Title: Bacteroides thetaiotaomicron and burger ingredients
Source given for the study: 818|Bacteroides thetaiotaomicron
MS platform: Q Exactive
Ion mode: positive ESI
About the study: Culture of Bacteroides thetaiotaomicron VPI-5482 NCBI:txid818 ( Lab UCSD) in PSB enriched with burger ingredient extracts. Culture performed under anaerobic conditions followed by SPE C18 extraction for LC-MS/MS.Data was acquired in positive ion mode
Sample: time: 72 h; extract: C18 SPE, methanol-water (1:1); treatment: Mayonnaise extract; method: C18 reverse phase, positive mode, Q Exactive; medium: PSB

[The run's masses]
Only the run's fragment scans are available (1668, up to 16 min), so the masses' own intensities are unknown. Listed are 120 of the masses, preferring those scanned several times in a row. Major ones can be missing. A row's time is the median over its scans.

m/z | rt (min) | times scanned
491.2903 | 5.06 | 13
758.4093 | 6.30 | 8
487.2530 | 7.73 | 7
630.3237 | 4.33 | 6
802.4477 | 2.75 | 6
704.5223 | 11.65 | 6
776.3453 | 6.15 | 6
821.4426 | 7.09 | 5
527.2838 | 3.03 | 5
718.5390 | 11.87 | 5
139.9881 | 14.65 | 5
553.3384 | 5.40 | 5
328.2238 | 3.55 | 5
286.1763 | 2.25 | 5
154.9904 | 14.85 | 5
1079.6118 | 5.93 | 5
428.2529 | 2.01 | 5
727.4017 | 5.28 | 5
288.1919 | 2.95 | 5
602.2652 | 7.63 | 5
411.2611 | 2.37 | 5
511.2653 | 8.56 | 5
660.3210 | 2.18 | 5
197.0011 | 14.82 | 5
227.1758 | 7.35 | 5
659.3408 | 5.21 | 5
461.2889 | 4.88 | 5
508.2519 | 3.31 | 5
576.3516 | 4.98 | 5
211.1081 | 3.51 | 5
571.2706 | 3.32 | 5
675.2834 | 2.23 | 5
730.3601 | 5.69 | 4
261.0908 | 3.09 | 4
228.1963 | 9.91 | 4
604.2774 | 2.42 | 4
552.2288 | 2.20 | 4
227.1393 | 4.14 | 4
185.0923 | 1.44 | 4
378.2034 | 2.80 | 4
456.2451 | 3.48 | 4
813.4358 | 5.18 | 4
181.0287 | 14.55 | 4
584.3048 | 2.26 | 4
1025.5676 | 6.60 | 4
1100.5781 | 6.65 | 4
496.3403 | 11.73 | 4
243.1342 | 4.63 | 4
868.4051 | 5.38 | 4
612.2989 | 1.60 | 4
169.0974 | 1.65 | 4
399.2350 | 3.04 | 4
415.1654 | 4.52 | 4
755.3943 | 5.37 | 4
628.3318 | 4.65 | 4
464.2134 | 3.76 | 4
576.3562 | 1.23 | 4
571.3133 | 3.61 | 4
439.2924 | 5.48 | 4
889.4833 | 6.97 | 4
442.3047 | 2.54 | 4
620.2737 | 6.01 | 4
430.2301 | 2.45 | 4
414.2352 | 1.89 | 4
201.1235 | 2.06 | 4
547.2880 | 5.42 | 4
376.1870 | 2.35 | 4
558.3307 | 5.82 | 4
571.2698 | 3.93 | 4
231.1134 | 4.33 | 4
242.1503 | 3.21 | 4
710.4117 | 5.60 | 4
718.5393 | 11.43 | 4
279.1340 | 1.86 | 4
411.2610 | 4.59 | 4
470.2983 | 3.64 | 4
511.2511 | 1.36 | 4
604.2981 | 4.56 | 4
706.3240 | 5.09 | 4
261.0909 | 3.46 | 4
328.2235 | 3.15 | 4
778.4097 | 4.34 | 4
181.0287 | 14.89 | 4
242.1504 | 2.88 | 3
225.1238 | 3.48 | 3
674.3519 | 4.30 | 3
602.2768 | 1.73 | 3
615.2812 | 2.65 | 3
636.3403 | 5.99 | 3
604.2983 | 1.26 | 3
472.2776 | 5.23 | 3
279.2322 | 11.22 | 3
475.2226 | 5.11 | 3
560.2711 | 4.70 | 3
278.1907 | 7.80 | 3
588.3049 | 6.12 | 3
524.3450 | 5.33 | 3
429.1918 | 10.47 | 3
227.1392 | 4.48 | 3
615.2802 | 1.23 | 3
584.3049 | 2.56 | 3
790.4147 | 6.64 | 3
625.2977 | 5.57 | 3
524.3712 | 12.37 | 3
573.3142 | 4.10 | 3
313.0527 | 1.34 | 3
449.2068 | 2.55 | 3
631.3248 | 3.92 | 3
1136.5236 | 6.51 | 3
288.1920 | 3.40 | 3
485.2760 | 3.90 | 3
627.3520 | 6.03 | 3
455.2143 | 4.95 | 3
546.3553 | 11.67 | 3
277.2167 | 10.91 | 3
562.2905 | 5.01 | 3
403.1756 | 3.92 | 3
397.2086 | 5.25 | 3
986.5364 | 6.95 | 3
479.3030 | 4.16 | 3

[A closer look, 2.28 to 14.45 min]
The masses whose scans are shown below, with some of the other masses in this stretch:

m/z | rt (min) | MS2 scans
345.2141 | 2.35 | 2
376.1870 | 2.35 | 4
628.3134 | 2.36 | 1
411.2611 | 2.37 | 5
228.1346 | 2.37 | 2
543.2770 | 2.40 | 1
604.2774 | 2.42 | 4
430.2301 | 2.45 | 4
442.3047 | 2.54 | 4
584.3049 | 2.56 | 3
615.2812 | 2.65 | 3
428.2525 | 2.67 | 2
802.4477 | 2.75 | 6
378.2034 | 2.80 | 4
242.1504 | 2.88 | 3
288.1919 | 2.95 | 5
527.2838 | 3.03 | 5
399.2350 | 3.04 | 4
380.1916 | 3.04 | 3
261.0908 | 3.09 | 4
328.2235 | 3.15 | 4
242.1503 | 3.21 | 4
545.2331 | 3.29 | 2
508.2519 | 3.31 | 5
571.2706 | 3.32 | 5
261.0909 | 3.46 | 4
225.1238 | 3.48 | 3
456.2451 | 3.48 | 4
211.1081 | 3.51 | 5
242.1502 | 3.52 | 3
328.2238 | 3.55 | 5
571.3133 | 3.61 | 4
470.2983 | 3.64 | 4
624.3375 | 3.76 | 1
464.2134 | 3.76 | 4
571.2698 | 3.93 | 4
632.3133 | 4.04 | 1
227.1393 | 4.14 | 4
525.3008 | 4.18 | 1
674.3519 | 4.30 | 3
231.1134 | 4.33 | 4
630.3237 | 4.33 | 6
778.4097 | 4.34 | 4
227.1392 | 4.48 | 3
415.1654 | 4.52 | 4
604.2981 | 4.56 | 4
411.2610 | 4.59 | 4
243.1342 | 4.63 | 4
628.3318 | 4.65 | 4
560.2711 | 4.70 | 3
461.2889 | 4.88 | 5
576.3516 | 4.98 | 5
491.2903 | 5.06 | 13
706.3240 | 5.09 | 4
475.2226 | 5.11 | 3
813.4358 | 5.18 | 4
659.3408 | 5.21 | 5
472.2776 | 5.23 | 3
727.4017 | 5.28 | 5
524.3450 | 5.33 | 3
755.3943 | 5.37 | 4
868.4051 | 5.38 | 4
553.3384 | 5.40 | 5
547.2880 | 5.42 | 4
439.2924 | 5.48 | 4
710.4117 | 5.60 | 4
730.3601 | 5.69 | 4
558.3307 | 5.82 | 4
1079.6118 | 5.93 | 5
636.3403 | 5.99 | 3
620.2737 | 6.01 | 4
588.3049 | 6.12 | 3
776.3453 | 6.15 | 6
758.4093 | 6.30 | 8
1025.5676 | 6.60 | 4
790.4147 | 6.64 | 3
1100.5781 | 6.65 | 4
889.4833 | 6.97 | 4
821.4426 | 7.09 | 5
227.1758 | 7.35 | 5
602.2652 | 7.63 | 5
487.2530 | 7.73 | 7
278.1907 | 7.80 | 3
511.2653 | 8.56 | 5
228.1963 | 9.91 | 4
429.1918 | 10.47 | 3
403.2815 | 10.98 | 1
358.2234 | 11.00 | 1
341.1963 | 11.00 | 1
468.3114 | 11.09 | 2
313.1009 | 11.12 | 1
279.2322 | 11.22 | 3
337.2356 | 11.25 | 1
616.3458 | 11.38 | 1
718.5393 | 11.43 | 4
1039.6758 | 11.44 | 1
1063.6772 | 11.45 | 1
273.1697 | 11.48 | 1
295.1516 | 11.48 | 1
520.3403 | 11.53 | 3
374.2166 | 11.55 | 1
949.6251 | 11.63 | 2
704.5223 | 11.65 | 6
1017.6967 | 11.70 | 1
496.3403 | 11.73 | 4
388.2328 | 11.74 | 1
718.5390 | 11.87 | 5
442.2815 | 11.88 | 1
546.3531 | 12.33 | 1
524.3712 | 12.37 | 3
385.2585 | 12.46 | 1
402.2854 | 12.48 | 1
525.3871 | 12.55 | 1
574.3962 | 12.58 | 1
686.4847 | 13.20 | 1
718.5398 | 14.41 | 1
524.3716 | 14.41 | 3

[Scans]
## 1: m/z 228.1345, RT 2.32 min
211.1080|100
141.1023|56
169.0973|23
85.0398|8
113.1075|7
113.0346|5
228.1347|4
Peaks explained: 211.1080 C10H15N2O3+, 169.0973 C8H13N2O2+, 141.1023 C7H13N2O+, 85.0398 C3H5N2O+. Ion C10H18N3O3+, likely [M+H]+ of C10H17N3O3; structure open. Likely class: Carboxylic acids and derivatives.
Ranked candidates for C10H17N3O3 [M+H]+:
  Cordycedipeptide A, CCC(C)C1NC(=O)C(CC(N)=O)NC1=O, p=0.39
  CC(C)CC1NC(=O)C(CC(N)=O)NC1=O, p=0.20
  something else, p=0.41

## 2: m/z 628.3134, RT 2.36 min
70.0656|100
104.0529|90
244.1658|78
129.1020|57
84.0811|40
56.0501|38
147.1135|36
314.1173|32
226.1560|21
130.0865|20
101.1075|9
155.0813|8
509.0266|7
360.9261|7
Assigned product ions: 104.0529 C4H10NS+, 70.0656 C4H8N+. Ion C27H46N7O8S+, likely [M+H]+ of C27H45N7O8S; structure open. Likely class: Polypeptides.
Ranked candidates for C27H45N7O8S [M+H]+:
  CSCCC(NC(=O)C(C)NC(=O)C1CCC(=O)N1)C(=O)NC(C)C(=O)N1CCCC1C(=O)NC(CCCCN)C(=O)O (in silico), p=0.14
  something else, p=0.86

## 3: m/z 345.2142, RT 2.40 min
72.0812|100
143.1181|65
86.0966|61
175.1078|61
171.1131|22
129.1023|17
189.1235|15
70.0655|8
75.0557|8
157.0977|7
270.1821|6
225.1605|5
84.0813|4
Assigned product ions: 175.1078 C7H15N2O3+, 171.1131 C8H15N2O2+, 143.1181 C7H15N2O+, 129.1023 C6H13N2O+, 86.0966 C5H12N+, 72.0812 C4H10N+. Ion C15H29N4O5+, likely [M+H]+ of C15H28N4O5; structure open. Likely class: Polypeptides.
Ranked candidates for C15H28N4O5 [M+H]+:
  CCC(C)C(NC(=O)CN)C(=O)NC(C(=O)NCC(=O)O)C(C)C (in silico), p=0.07
  CCC(C)C(N)C(=O)NCC(=O)NC(C(=O)NCC(=O)O)C(C)C (in silico), p=0.06
  something else, p=0.87

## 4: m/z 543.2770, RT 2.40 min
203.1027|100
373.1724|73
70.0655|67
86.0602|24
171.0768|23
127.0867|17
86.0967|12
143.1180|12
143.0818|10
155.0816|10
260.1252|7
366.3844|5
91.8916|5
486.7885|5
Assigned product ions: 373.1724 C15H25N4O7+, 203.1027 C8H15N2O4+, 171.0768 C7H11N2O3+, 127.0867 C6H11N2O+, 86.0602 C4H8NO+, 70.0655 C4H8N+. Ion C23H39N6O9+, likely [M+H]+ of C23H38N6O9; structure open.

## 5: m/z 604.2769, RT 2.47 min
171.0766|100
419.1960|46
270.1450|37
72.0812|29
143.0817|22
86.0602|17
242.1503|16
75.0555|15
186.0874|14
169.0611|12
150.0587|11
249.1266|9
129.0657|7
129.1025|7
Assigned product ions: 419.1960 C17H31N4O6S+, 270.1450 C12H20N3O4+, 171.0766 C7H11N2O3+. Ion C24H42N7O9S+, likely [M+H]+ of C24H41N7O9S; structure open. Likely class: Carboxylic acids and derivatives.
Ranked candidates for C24H41N7O9S [M+H]+:
  CSCCC(NC(=O)C(NC(=O)CNC(=O)C1CC(O)CN1C(=O)C(CCC(N)=O)NC(=O)CN)C(C)C)C(=O)O (in silico), p=0.21
  something else, p=0.79

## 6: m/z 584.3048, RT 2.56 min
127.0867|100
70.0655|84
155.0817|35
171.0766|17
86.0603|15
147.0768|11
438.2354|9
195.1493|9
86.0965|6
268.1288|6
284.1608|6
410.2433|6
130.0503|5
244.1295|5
Fragment formulas: 127.0867 C6H11N2O+, 70.0655 C4H8N+. Ion C25H42N7O9+, likely [M+H]+ of C25H41N7O9; structure open. Likely class: Polypeptides.
Ranked candidates for C25H41N7O9 [M+H]+:
  CC(C)CC(NC(=O)CNC(=O)C1CC(O)CN1C(=O)C1CCCN1C(=O)CN)C(=O)NC(CCC(N)=O)C(=O)O (in silico), p=0.08
  CCC(C)C(NC(=O)CNC(=O)C1CC(O)CN1C(=O)C1CCCN1C(=O)CN)C(=O)NC(CCC(N)=O)C(=O)O (in silico), p=0.04
  something else, p=0.88

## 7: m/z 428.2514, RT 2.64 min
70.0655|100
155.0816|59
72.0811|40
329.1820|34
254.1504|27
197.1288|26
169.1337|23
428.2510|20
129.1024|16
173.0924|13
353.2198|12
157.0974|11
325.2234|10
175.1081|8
Precursor loses C2H5NO2 to 353.2198. Ion C19H34N5O6+, likely [M+H]+ of C19H33N5O6; structure open. A better scan would help confirm this.
Ranked candidates for C19H33N5O6 [M+H]+:
  CC(C)C(N)C(=O)NCC(=O)N1CCCC1C(=O)NC(C(=O)NCC(=O)O)C(C)C (in silico), p=0.11
  CC(C)C(N)C(=O)N1CCCC1C(=O)NCC(=O)NC(C(=O)NCC(=O)O)C(C)C, p=0.07
  something else, p=0.82

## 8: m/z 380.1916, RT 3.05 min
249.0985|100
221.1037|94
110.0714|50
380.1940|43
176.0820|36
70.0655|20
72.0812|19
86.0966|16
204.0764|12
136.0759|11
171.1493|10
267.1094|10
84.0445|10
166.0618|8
Fragments: 249.0985 C11H13N4O3+, 221.1037 C10H13N4O2+, 176.0820 C9H10N3O+, 110.0714 C5H8N3+. Ion C17H26N5O5+, likely [M+H]+ of C17H25N5O5; structure open.

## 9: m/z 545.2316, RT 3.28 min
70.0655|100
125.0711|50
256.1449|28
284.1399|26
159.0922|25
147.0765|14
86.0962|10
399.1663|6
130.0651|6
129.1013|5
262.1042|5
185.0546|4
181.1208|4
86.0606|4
Fragments with one fitting formula: 159.0922 C10H11N2+, 147.0765 C5H11N2O3+, 125.0711 C6H9N2O+, 86.0962 C5H12N+, 70.0655 C4H8N+.

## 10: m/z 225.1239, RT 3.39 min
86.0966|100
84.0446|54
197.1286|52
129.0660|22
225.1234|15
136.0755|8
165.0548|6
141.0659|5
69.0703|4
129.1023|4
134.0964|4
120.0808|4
Precursor loses CO to 197.1286. Peaks explained: 197.1286 C10H17N2O2+, 86.0966 C5H12N+, 84.0446 C4H6NO+. Ion C11H17N2O3+, likely [M+H]+ of C11H16N2O3; structure open. Likely class: Carboxylic acids and derivatives.

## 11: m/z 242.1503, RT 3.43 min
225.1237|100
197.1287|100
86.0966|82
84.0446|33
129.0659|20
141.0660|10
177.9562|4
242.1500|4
Precursor loses NH3 to 225.1237, CH3NO to 197.1287. [M+H]+ of C11H19N3O3; a weak lead is CC(C)CC1NC(=O)C(CCC(N)=O)NC1=O or something close to it. Likely class: Carboxylic acids and derivatives.

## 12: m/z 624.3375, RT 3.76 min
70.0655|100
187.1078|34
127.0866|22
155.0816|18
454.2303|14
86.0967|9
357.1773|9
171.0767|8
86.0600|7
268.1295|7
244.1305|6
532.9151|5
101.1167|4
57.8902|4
Fragments with one fitting formula: 171.0767 C7H11N2O3+, 155.0816 C7H11N2O2+, 127.0866 C6H11N2O+, 86.0967 C5H12N+, 70.0655 C4H8N+.

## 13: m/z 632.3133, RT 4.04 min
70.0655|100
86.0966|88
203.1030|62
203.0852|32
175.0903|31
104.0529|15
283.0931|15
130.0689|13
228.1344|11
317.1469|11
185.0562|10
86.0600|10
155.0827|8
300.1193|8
Fragments with one fitting formula: 86.0966 C5H12N+, 86.0600 C4H8NO+, 70.0655 C4H8N+.

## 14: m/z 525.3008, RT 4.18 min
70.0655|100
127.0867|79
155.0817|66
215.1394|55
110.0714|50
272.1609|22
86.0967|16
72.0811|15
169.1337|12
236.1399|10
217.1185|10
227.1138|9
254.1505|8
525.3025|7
Peaks explained: 155.0817 C7H11N2O2+, 127.0867 C6H11N2O+, 70.0655 C4H8N+. Ion formula probably C24H41N6O7+.

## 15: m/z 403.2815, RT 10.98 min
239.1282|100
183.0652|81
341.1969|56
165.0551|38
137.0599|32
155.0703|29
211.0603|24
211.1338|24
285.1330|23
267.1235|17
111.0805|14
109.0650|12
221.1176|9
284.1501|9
Fragments with one fitting formula: 155.0703 C8H11O3+, 111.0805 C7H11O+, 109.0650 C7H9O+.

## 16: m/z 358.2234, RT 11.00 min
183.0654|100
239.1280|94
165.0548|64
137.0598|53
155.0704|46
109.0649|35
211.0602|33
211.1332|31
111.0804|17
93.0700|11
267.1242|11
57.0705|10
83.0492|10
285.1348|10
Peaks explained: 239.1280 C13H19O4+, 183.0654 C9H11O4+, 165.0548 C9H9O3+, 137.0598 C8H9O2+. Ion C18H32NO6+, likely [M+NH4]+ of C18H28O6; structure open.

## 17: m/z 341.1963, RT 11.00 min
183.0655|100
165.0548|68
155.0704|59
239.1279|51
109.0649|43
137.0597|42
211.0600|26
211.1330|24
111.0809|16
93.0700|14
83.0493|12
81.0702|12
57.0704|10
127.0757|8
Appears at about the same time as scan 16, and together they fit one molecule, C18H28O6, as [M+NH4]+ there and [M+H]+ here. So this ion is probably C18H29O6+.

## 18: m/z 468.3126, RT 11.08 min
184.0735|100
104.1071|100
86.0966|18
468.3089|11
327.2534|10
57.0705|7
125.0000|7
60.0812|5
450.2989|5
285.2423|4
Fragments with one fitting formula: 104.1071 C5H14NO+, 86.0966 C5H12N+, 60.0812 C3H10N+, 57.0705 C4H9+. Candidate ion formulas, none certain: C29H42NO4+, score 0.71. The first would be C29H41NO4 as [M+H]+.

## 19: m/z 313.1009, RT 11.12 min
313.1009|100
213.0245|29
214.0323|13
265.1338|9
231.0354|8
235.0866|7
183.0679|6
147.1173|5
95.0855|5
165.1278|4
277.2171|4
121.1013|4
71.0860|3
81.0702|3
Fragment formulas: 265.1338 C17H17N2O+, 235.0866 C15H11N2O+, 214.0323 C12H8NOS+. Ion formula probably C17H17N2O2S+.

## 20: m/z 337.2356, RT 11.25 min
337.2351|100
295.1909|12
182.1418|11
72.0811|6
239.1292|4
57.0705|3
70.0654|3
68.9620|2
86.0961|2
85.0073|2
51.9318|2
Fragments with one fitting formula: 86.0961 C5H12N+, 72.0811 C4H10N+, 70.0654 C4H8N+, 57.0705 C4H9+.

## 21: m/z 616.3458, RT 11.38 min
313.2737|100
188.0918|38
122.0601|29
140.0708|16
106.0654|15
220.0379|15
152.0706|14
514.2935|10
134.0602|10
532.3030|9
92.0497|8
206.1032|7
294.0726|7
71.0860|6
Assigned ions: 313.2737 C19H37O3+, 220.0379 C7H11NO5P+, 188.0918 C8H14NO4+, 140.0708 C7H10NO2+, 122.0601 C7H8NO+, 106.0654 C7H8N+. Ion C27H55NO12P+, likely [M+H]+ of C27H54NO12P; structure open. Likely class: Glycerophospholipids.
Ranked candidates for C27H54NO12P [M+H]+:
  CCCCCCCCCCCCCCCC(=O)OCC(O)COP(=O)(O)OCCNCC1(O)OCC(O)C(O)C1O, p=0.41
  CCCCCCCCCCCCCCCC(=O)OC(CO)COP(=O)(O)OCCNCC1(O)OCC(O)C(O)C1O, p=0.13
  something else, p=0.46

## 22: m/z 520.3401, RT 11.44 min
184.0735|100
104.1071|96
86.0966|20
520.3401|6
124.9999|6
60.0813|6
Fragments are those of a lysophosphatidylcholine. Mass fits LPC 18:2, C26H50NO7P, as [M+H]+.

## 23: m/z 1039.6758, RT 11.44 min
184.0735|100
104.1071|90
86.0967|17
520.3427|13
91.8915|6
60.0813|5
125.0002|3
Appears at about the same time as scan 22, and the two masses fit one molecule, C26H50NO7P, as [M+H]+ there and [2M+H]+ here. The ion is then C52H101N2O14P2+.

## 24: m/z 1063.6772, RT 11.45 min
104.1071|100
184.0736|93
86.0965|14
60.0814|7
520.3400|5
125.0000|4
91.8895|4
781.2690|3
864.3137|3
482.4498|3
Fragments with one fitting formula: 104.1071 C5H14NO+, 86.0965 C5H12N+, 60.0814 C3H10N+.

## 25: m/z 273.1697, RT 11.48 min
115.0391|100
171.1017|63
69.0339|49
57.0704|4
Fragments: 171.1017 C9H15O3+, 115.0391 C5H7O3+. [M+H]+ of C14H24O5; best candidate, uncertain: dibutyl oxolane-2,5-dicarboxylate, CCCCOC(=O)C1CCC(C(=O)OCCCC)O1.
Ranked candidates for C14H24O5 [M+H]+:
  dibutyl oxolane-2,5-dicarboxylate, CCCCOC(=O)C1CCC(C(=O)OCCCC)O1, p=0.55
  bis(2-methylpropyl) oxolane-2,5-dicarboxylate, CC(C)COC(=O)C1CCC(C(=O)OCC(C)C)O1, p=0.06
  something else, p=0.39

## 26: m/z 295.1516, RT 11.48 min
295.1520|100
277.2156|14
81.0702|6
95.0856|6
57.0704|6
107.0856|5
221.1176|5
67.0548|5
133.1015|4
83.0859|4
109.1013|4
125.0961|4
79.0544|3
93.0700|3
Comes out with scan 25, and together they fit one molecule, C14H24O5, as [M+H]+ there and [M+Na]+ here. So this ion is probably C14H24NaO5+.

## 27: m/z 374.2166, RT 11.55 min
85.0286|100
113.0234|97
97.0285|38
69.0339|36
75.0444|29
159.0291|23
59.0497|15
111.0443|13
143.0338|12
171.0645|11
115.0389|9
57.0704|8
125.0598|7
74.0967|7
Peaks explained: 159.0291 C6H7O5+, 113.0234 C5H5O3+, 97.0285 C5H5O2+, 85.0286 C4H5O2+, 75.0444 C3H7O2+, 69.0339 C4H5O+. Ion formula probably C18H32NO7+.

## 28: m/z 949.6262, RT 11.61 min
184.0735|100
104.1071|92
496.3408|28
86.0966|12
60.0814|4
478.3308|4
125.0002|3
Fragments with one fitting formula: 104.1071 C5H14NO+, 86.0966 C5H12N+.

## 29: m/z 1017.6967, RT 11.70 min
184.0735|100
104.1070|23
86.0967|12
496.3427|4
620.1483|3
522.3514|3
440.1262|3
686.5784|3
Fragments with one fitting formula: 104.1070 C5H14NO+, 86.0967 C5H12N+.

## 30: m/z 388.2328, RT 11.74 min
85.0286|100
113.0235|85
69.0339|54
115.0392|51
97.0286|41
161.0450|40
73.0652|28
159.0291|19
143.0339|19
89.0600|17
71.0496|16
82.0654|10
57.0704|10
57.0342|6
Candidate ion formulas, none certain: C19H34NO7+, score 0.79. Assuming C19H34NO7+: fragments: 115.0392 C5H7O3+, 113.0235 C5H5O3+, 85.0286 C4H5O2+, 69.0339 C4H5O+.

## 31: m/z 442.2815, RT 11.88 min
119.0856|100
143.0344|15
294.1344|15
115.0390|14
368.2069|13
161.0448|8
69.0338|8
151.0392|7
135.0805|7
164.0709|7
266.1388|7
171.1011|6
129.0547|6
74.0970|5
Fragments with one fitting formula: 161.0448 C6H9O5+, 143.0344 C6H7O4+, 119.0856 C9H11+, 115.0390 C5H7O3+, 69.0338 C4H5O+. Candidate ion formulas, none certain: C23H40NO7+, score 0.30.

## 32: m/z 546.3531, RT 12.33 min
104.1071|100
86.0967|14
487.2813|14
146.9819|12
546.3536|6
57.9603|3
Assigned ions: 487.2813 C23H45NaO7P+, 146.9819 C2H5NaO4P+, 104.1071 C5H14NO+, 86.0967 C5H12N+. Tentatively the lipid LPC 18:0 (C26H54NO7P, [M+Na]+).

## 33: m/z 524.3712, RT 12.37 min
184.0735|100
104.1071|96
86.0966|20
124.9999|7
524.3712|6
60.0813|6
Appears at about the same time as scan 32, and together they fit one molecule, C26H54NO7P, as [M+Na]+ there and [M+H]+ here. Fragments: 184.0735 C5H15NO4P+, 104.1071 C5H14NO+. Lipid: LPC 18:0 (C26H54NO7P, [M+H]+).

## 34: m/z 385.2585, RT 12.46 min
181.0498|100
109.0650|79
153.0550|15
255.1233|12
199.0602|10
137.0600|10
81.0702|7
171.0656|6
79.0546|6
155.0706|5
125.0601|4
Fragments: 181.0498 C9H9O4+, 153.0550 C8H9O3+, 109.0650 C7H9O+. Ion C21H37O6+, likely [M+H]+ of C21H36O6; structure open.
Ranked candidates for C21H36O6 [M+H]+:
  tributyl cyclohexane-1,2,3-tricarboxylate, CCCCOC(=O)C1CCCC(C(=O)OCCCC)C1C(=O)OCCCC, p=0.22
  tributyl cyclohexane-1,2,4-tricarboxylate, CCCCOC(=O)C1CCC(C(=O)OCCCC)C(C(=O)OCCCC)C1, p=0.15
  tris(2-methylpropyl) cyclohexane-1,2,3-tricarboxylate, CC(C)COC(=O)C1CCCC(C(=O)OCC(C)C)C1C(=O)OCC(C)C, p=0.09
  tributyl cyclohexane-1,3,5-tricarboxylate, CCCCOC(=O)C1CC(C(=O)OCCCC)CC(C(=O)OCCCC)C1, p=0.06
  tris(2-methylpropyl) cyclohexane-1,2,4-tricarboxylate, CC(C)COC(=O)C1CCC(C(=O)OCC(C)C)C(C(=O)OCC(C)C)C1, p=0.06
  something else, p=0.42

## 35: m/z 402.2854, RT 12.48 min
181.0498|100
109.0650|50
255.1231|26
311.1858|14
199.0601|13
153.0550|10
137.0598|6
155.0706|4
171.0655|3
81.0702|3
Elutes with scan 34, and together they fit one molecule, C21H36O6, as [M+H]+ there and [M+NH4]+ here. The ion is then C21H40NO6+.
Ranked candidates for C21H36O6 [M+NH4]+:
  tributyl cyclohexane-1,2,4-tricarboxylate, CCCCOC(=O)C1CCC(C(=O)OCCCC)C(C(=O)OCCCC)C1, p=0.22
  tributyl cyclohexane-1,2,3-tricarboxylate, CCCCOC(=O)C1CCCC(C(=O)OCCCC)C1C(=O)OCCCC, p=0.13
  tributyl cyclohexane-1,3,5-tricarboxylate, CCCCOC(=O)C1CC(C(=O)OCCCC)CC(C(=O)OCCCC)C1, p=0.11
  tris(2-methylpropyl) cyclohexane-1,2,3-tricarboxylate, CC(C)COC(=O)C1CCCC(C(=O)OCC(C)C)C1C(=O)OCC(C)C, p=0.09
  tris(2-methylpropyl) cyclohexane-1,3,5-tricarboxylate, CC(C)COC(=O)C1CC(C(=O)OCC(C)C)CC(C(=O)OCC(C)C)C1, p=0.07
  something else, p=0.38

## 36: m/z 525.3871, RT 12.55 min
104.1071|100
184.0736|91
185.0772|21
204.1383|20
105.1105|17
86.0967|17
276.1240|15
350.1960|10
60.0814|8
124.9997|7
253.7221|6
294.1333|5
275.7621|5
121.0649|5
Fragments with one fitting formula: 121.0649 C8H9O+, 104.1071 C5H14NO+, 86.0967 C5H12N+, 60.0814 C3H10N+.

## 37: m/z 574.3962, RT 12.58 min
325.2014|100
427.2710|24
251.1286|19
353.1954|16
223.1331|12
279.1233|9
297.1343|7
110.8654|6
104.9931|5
Peaks explained: 427.2710 C23H39O7+, 325.2014 C18H29O5+. Ion C30H56NO9+, likely [M+NH4]+ of C30H52O9; structure open. Likely class: Carboxylic acids and derivatives.

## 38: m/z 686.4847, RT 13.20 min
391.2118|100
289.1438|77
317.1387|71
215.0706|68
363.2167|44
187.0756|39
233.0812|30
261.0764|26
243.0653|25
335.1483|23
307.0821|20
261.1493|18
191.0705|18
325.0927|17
Candidate ion formulas, none certain: C37H68NO10+, score 0.56. The first would be C37H64O10 as [M+NH4]+.

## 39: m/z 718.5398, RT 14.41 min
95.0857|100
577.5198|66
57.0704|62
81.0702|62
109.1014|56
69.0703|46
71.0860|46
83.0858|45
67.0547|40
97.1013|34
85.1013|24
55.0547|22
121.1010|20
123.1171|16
Assigned ions: 577.5198 C37H69O4+, 109.1014 C8H13+, 95.0857 C7H11+, 81.0702 C6H9+, 69.0703 C5H9+, 57.0704 C4H9+. Lipid: PE 34:1 (C39H76NO8P, [M+H]+).

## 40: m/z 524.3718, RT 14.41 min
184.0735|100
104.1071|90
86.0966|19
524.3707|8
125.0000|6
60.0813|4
Fragments: 184.0735 C5H15NO4P+, 125.0000 C2H6O4P+, 104.1071 C5H14NO+, 86.0966 C5H12N+, 60.0813 C3H10N+. Fragments are those of a lysophosphatidylcholine. Mass fits LPC 18:0, C26H54NO7P, as [M+H]+.

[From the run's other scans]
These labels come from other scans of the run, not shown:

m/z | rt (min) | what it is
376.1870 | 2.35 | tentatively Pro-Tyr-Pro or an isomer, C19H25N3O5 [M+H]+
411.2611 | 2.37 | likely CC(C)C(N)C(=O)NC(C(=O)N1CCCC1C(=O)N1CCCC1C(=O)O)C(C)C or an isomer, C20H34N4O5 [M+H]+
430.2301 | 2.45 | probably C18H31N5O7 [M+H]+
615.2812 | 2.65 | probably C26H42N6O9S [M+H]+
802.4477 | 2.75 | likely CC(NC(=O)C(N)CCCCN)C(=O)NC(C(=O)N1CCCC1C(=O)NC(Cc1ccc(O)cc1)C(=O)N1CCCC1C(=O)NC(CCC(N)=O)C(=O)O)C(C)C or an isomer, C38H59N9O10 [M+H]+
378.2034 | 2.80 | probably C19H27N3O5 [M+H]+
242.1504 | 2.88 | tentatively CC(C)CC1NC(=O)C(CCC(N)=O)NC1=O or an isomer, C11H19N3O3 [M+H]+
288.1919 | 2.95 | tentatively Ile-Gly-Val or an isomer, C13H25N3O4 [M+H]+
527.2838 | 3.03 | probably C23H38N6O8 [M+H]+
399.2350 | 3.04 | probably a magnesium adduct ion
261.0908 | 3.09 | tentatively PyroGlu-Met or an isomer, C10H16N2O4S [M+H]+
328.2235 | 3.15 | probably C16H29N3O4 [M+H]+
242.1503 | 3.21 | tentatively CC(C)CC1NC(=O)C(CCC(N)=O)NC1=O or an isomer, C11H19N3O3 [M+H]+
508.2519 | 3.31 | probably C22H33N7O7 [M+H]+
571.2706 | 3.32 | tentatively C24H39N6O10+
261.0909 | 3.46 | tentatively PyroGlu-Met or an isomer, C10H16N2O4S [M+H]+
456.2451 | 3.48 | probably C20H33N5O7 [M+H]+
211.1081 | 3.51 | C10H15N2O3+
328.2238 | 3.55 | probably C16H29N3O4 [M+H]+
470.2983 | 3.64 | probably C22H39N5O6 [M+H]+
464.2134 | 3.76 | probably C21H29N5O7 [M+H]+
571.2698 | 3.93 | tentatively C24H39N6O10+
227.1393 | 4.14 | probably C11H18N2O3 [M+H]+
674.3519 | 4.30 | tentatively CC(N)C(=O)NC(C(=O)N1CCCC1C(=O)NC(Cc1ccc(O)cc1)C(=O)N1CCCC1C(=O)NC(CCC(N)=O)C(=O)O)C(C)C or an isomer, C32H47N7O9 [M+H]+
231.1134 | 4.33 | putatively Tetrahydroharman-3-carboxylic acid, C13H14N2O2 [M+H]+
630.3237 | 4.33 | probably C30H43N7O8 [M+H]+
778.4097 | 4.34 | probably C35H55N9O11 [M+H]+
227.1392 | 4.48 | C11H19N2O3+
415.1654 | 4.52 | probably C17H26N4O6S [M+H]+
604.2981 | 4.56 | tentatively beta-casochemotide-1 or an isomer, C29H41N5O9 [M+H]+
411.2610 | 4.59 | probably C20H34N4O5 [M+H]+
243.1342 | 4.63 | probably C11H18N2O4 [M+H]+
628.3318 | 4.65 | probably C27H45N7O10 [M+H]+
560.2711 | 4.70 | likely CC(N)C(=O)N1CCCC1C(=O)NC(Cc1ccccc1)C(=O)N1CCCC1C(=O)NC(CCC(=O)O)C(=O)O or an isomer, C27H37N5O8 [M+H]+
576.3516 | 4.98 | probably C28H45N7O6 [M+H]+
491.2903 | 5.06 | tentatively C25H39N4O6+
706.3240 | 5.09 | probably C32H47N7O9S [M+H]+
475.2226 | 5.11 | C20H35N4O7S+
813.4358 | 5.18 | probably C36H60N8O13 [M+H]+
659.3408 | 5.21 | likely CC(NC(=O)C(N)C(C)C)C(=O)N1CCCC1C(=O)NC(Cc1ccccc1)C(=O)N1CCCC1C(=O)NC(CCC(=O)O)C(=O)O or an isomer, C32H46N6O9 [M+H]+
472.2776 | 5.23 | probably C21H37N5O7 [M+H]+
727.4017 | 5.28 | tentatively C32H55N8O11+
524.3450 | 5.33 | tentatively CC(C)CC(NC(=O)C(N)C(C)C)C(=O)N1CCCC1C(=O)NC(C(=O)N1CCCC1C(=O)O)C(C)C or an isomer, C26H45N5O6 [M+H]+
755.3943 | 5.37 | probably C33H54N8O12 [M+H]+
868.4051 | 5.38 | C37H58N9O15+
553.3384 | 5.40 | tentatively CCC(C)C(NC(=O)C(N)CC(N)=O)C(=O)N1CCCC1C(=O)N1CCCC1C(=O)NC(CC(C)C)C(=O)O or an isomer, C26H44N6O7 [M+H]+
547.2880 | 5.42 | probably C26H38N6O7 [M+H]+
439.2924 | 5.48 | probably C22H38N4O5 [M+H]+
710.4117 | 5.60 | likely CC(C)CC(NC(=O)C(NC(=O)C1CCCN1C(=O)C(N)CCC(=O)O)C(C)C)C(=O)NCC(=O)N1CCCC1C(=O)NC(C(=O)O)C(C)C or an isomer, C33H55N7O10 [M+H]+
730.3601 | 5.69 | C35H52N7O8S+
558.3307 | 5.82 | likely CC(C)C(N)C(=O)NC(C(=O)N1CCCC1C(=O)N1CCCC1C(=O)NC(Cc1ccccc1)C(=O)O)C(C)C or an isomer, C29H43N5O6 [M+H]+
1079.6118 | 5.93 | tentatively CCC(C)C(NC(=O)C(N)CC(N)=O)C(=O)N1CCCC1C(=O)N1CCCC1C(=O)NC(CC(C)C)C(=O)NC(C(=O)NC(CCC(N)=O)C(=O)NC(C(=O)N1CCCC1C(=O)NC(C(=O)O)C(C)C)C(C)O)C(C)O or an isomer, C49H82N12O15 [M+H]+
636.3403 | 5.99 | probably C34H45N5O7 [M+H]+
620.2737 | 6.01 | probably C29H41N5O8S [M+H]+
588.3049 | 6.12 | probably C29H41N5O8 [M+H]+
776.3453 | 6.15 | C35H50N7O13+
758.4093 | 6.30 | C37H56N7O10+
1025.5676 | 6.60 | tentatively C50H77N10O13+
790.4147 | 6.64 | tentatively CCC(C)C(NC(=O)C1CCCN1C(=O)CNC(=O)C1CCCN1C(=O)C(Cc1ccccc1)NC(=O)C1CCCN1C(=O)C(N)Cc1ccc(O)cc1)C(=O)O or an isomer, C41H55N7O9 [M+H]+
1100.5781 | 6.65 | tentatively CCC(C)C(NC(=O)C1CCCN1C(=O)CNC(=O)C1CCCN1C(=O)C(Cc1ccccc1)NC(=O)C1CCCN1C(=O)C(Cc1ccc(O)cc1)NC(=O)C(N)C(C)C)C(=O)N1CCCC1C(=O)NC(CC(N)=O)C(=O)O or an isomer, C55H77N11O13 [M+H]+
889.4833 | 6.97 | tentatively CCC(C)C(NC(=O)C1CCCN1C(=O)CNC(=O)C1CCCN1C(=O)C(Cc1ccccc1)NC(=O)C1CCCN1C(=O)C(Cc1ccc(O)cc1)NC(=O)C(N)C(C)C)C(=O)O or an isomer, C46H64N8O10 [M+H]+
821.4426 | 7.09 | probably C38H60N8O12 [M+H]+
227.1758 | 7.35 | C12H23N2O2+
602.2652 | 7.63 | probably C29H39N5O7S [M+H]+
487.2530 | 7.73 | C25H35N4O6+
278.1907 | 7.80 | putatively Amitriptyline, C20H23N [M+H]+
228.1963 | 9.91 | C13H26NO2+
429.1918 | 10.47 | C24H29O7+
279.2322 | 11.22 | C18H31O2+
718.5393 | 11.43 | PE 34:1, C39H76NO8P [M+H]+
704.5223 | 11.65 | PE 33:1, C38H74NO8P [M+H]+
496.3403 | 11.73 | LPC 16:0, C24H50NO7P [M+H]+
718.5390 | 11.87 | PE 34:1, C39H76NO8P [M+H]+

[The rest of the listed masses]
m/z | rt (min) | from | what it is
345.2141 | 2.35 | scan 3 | probably C15H28N4O5 [M+H]+
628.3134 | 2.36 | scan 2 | probably C27H45N7O8S [M+H]+
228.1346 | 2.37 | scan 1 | probably C10H17N3O3 [M+H]+
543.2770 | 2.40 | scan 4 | probably C23H38N6O9 [M+H]+
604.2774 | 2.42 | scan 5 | probably C24H41N7O9S [M+H]+
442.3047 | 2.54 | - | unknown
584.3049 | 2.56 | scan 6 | probably C25H41N7O9 [M+H]+
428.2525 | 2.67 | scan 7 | probably C19H33N5O6 [M+H]+
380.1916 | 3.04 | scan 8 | probably C17H25N5O5 [M+H]+
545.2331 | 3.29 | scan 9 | unknown
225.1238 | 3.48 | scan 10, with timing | probably [M+H-NH3]+ of the molecule that gives 242.1502 (tentatively CC(C)CC1NC(=O)C(CCC(N)=O)NC1=O or an isomer)
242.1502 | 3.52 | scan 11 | tentatively CC(C)CC1NC(=O)C(CCC(N)=O)NC1=O or an isomer, C11H19N3O3 [M+H]+
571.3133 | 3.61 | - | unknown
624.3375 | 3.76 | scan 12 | unknown
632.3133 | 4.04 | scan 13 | unknown
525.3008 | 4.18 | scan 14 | tentatively C24H41N6O7+
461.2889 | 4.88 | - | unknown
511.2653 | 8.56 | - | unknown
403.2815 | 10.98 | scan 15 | unknown
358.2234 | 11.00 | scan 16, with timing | probably [M+NH4]+ of the molecule that gives 341.1963 (C18H28O6)
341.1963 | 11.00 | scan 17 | probably C18H28O6 [M+H]+
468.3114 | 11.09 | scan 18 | unknown
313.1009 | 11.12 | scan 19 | tentatively C17H17N2O2S+
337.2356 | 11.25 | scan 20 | unknown
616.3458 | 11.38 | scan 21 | probably C27H54NO12P [M+H]+
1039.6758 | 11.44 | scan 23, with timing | probably [2M+H]+ of the molecule that gives 520.3403 (LPC 18:2)
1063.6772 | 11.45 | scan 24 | unknown
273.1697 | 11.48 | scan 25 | tentatively dibutyl oxolane-2,5-dicarboxylate, C14H24O5 [M+H]+
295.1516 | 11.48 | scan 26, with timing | probably [M+Na]+ of the molecule that gives 273.1697 (tentatively dibutyl oxolane-2,5-dicarboxylate)
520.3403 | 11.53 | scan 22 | LPC 18:2, C26H50NO7P [M+H]+
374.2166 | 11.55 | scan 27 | tentatively C18H32NO7+
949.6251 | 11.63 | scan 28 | unknown
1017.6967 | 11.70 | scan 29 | unknown
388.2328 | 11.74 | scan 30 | unknown
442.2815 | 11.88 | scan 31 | unknown
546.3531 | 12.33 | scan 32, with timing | probably [M+Na]+ of the molecule that gives 524.3712 (LPC 18:0)
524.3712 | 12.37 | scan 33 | LPC 18:0, C26H54NO7P [M+H]+
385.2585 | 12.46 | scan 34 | probably C21H36O6 [M+H]+
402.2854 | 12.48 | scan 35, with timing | probably [M+NH4]+ of the molecule that gives 385.2585 (C21H36O6)
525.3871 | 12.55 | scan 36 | unknown
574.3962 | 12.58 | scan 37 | probably C30H52O9 [M+NH4]+
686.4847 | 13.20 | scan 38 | unknown
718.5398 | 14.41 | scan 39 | PE 34:1, C39H76NO8P [M+H]+
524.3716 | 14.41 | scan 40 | LPC 18:0, C26H54NO7P [M+H]+

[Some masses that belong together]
- At 3.52 min, 2 masses probably come from one molecule, tentatively CC(C)CC1NC(=O)C(CCC(N)=O)NC1=O or an isomer (C11H19N3O3): 242.1502 [M+H]+ and 225.1238 [M+H-NH3]+.
- At 11.00 min, 2 masses probably come from one molecule, C18H28O6: 341.1963 [M+H]+ and 358.2234 [M+NH4]+.
- At 11.48 min, 2 masses probably come from one molecule, tentatively dibutyl oxolane-2,5-dicarboxylate (C14H24O5): 273.1697 [M+H]+ and 295.1516 [M+Na]+.
- At 11.53 min, 2 masses probably come from one molecule, LPC 18:2 (C26H50NO7P): 520.3403 [M+H]+ and 1039.6758 [2M+H]+.
- At 12.37 min, 2 masses probably come from one molecule, LPC 18:0 (C26H54NO7P): 524.3712 [M+H]+ and 546.3531 [M+Na]+.
- At 12.46 min, 2 masses probably come from one molecule, C21H36O6: 385.2585 [M+H]+ and 402.2854 [M+NH4]+.